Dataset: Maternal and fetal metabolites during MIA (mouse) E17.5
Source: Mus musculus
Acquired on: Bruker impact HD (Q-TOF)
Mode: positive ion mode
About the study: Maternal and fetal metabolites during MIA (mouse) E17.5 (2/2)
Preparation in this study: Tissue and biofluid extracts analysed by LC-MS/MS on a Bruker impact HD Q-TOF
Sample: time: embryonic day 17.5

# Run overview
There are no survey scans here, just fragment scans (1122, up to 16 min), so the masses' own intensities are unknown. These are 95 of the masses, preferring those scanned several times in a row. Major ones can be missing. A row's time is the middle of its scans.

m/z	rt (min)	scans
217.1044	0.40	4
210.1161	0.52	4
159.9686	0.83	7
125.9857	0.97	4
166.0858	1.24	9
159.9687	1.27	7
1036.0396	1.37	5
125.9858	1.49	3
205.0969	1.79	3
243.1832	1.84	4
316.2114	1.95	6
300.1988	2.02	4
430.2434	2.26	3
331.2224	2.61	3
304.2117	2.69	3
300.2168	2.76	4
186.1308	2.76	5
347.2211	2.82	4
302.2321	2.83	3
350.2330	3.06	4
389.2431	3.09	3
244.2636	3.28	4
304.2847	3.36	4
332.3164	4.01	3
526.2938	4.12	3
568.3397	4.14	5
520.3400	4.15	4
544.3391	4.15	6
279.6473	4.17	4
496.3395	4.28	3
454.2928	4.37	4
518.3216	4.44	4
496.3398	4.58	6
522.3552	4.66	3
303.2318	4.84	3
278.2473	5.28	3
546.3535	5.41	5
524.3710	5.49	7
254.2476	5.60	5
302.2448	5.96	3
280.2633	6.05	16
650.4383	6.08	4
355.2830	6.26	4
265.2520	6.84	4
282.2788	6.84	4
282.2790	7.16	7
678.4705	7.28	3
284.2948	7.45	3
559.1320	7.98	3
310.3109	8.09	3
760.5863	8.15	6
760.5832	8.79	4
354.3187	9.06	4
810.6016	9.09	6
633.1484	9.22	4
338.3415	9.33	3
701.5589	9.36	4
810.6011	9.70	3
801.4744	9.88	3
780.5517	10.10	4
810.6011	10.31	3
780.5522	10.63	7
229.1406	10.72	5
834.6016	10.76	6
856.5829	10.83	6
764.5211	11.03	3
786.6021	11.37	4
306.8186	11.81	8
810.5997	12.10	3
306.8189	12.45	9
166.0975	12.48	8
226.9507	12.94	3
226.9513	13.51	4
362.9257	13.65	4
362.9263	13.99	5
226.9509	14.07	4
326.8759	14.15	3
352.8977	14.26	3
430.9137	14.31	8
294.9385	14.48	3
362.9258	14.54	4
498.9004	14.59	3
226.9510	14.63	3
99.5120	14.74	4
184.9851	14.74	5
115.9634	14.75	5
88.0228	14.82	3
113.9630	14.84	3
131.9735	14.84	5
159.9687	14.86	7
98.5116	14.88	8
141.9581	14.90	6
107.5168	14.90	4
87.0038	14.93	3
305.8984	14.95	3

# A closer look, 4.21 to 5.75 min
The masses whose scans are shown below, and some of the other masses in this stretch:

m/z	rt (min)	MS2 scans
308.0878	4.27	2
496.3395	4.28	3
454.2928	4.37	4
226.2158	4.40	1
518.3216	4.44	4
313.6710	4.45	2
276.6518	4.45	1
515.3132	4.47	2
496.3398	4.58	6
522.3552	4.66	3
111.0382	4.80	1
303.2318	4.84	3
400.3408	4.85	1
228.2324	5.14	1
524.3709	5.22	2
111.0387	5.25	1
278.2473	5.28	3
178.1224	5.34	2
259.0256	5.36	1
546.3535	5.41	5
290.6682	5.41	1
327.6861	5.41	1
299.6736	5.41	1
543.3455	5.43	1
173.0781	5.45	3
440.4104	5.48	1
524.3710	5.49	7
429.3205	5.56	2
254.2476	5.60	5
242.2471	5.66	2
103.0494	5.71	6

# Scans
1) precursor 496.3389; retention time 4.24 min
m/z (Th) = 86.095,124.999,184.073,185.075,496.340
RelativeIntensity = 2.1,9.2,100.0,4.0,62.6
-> Composition C24H51NO7P+; not identified further. Confidence 0.99.
Peaks:
  496.340 = precursor
  184.073 = C5H15NO4P+
  124.999 = C2H6O4P+

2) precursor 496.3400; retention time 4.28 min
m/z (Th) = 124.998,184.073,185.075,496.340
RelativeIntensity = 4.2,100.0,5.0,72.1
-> Composition C24H51NO7P+; not identified further. Confidence 0.99.
Peaks:
  496.340 = precursor
  184.073 = C5H15NO4P+

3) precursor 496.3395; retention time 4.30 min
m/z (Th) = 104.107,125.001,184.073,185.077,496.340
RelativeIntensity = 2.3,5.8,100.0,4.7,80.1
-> LPC 16:0, C24H50NO7P, [M+H]+; lysophosphatidylcholine by its class-specific fragments.
Peaks:
  496.340 = precursor
  184.073 = C5H15NO4P+
  125.001 = C2H6O4P+

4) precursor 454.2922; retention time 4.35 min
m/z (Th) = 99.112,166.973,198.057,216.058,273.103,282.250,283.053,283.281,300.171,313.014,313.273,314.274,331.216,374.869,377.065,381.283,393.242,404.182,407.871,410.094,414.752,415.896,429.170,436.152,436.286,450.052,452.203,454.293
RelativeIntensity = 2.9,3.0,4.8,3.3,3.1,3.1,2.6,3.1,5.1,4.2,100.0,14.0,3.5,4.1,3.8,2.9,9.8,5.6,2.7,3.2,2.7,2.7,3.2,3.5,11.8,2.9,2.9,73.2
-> Level 3: LPE 16:0 | C21H44NO7P | [M+H]+.
Peaks:
  454.293 = precursor
  393.242 = C19H38O6P+
  313.273 = C19H37O3+

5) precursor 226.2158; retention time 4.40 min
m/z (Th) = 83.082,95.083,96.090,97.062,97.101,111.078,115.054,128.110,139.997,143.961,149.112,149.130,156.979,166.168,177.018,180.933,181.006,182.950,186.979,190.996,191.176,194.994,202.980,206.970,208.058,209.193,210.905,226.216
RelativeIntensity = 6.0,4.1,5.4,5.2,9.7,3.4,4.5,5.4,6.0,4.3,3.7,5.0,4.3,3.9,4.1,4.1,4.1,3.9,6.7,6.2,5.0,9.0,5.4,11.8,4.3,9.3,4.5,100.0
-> Best ion formula, uncertain: C14H28NO+. This scan alone may not settle the call.

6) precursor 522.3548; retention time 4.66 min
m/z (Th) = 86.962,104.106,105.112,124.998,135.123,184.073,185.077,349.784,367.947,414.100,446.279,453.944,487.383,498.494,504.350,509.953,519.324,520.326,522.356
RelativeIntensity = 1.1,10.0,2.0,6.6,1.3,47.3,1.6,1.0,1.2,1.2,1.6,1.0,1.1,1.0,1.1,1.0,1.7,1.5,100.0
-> lysophosphatidylcholine; LPC 18:1; C26H52NO7P; [M+H]+.
Peaks:
  522.356 = precursor
  184.073 = C5H15NO4P+
  104.106 = C5H14NO+

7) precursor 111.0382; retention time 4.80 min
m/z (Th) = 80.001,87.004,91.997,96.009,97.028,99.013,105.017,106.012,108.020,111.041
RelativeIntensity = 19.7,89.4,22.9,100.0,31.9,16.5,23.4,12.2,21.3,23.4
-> Formula: undetermined. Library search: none.

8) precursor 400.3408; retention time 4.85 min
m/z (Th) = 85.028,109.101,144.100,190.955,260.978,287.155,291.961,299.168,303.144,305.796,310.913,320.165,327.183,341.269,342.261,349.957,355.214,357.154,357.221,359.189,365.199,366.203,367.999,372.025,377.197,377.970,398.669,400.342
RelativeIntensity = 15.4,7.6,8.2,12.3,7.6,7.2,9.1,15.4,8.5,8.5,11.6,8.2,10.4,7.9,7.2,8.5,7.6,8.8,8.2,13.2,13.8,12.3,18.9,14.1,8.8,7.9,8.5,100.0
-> Composition C23H46NO4+; not identified further. This scan alone may not settle the call.

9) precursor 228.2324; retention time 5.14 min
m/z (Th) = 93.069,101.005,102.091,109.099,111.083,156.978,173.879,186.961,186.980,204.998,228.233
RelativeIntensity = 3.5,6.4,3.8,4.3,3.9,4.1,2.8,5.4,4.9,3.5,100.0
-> Best ion formula, uncertain: C14H30NO+.

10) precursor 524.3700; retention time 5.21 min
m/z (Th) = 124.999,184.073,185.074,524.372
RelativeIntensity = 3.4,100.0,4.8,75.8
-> Composition C26H55NO7P+; not identified further. Confidence 1.00.
Peaks:
  524.372 = precursor
  184.073 = C5H15NO4P+

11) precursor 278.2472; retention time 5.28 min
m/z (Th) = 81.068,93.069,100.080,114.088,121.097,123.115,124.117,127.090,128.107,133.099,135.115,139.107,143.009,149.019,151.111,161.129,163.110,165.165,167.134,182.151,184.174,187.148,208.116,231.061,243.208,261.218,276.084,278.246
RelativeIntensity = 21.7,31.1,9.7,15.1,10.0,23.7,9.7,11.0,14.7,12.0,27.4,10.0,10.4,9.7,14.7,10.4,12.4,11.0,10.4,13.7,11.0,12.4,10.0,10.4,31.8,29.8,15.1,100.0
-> Best ion formula, uncertain: C18H32NO+.

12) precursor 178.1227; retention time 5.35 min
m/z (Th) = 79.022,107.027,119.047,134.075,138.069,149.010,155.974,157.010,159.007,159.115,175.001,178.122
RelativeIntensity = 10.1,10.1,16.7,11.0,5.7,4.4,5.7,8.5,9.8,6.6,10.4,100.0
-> Best ion formula, uncertain: C11H16NO+. This scan alone may not settle the call.

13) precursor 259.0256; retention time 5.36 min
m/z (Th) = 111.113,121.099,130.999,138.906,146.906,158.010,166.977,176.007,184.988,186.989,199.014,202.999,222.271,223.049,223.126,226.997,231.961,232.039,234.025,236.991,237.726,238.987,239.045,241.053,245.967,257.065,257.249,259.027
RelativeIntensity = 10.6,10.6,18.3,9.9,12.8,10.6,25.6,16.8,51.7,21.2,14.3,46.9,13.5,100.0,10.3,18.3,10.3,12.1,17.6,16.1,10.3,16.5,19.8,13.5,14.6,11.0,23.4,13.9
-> Reads as iron adduct ion (FeC9H15O5+). This scan alone may not settle the call. Confidence 0.75.

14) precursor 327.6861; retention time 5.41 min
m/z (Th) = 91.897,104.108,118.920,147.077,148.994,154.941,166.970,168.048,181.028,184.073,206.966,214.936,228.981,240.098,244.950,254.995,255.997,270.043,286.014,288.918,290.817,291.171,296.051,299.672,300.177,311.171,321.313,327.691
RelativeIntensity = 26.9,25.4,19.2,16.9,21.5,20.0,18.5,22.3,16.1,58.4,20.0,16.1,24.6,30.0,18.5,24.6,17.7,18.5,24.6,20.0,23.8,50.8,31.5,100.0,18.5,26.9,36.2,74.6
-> Formula: undetermined. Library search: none.

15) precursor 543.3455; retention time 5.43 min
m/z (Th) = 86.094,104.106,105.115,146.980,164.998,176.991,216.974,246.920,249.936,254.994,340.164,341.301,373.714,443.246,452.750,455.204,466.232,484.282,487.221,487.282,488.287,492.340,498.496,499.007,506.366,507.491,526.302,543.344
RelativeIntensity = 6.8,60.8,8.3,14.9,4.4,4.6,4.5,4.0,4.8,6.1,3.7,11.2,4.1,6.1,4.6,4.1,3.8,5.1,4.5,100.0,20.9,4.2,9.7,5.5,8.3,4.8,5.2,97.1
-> Mass differences fit C4H8 to 487.282. Formula: undetermined. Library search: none.

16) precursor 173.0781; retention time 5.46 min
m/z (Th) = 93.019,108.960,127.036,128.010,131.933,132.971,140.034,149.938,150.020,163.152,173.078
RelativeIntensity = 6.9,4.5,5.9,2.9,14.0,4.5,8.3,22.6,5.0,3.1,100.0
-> Mass differences fit C2H6O to 127.036. Formula: undetermined. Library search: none.

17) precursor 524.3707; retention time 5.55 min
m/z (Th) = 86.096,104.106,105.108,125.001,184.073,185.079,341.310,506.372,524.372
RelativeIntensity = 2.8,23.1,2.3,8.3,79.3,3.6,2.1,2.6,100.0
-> Level 3: LPC 18:0 | C26H54NO7P | [M+H]+.
Peaks:
  524.372 = precursor
  184.073 = C5H15NO4P+
  125.001 = C2H6O4P+
  104.106 = C5H14NO+

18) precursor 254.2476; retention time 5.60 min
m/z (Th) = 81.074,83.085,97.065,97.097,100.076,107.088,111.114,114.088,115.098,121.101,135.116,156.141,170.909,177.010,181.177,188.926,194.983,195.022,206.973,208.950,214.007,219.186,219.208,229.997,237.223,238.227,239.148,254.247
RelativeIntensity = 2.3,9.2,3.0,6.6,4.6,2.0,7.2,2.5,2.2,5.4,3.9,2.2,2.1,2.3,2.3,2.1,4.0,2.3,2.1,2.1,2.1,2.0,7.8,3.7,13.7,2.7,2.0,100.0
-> Probably FA 16:1 amide, C16H31NO, as [M+H]+.

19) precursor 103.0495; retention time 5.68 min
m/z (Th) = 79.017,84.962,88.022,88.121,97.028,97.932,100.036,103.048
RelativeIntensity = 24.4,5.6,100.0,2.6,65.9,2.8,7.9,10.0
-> Best ion formula, uncertain: C3H7N2O2+. This scan alone may not settle the call. Much of the strong signal is not assigned to this ion.

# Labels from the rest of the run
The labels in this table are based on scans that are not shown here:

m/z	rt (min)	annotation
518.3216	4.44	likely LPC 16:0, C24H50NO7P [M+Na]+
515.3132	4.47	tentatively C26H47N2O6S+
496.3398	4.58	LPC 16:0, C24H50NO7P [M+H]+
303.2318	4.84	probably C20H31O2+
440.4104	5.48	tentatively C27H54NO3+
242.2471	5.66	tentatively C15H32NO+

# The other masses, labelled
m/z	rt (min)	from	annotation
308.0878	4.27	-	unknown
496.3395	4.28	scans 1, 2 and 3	LPC 16:0, C24H50NO7P [M+H]+
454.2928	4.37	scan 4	LPE 16:0, C21H44NO7P [M+H]+
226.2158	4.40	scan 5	tentatively C14H28NO+
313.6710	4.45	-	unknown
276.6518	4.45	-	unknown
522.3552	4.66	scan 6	LPC 18:1, C26H52NO7P [M+H]+
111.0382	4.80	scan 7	unknown
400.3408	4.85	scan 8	probably C23H46NO4+
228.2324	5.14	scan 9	tentatively C14H30NO+
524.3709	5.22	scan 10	C26H55NO7P+
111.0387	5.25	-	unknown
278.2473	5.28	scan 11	tentatively C18H32NO+
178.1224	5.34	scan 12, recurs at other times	tentatively C11H16NO+ (perhaps background, or a peak's tail)
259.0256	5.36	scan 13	probably an iron adduct ion
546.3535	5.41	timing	probably [M+Na]+ of the molecule that gives 524.3710 (LPC 18:0)
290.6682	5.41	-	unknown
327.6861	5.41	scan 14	unknown
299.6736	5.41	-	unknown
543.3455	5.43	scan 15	unknown
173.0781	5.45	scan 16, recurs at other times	unknown (perhaps background, or a peak's tail)
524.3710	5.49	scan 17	LPC 18:0, C26H54NO7P [M+H]+
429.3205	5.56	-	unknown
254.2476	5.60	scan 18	likely FA 16:1 amide, C16H31NO [M+H]+, usually a lab contaminant
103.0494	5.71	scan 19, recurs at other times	tentatively C3H7N2O2+ (the spectrum may be mixed) (perhaps background, or a peak's tail)

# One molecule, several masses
- At 5.49 min, 2 masses probably come from one molecule, LPC 18:0 (C26H54NO7P): 524.3710 [M+H]+ and 546.3535 [M+Na]+.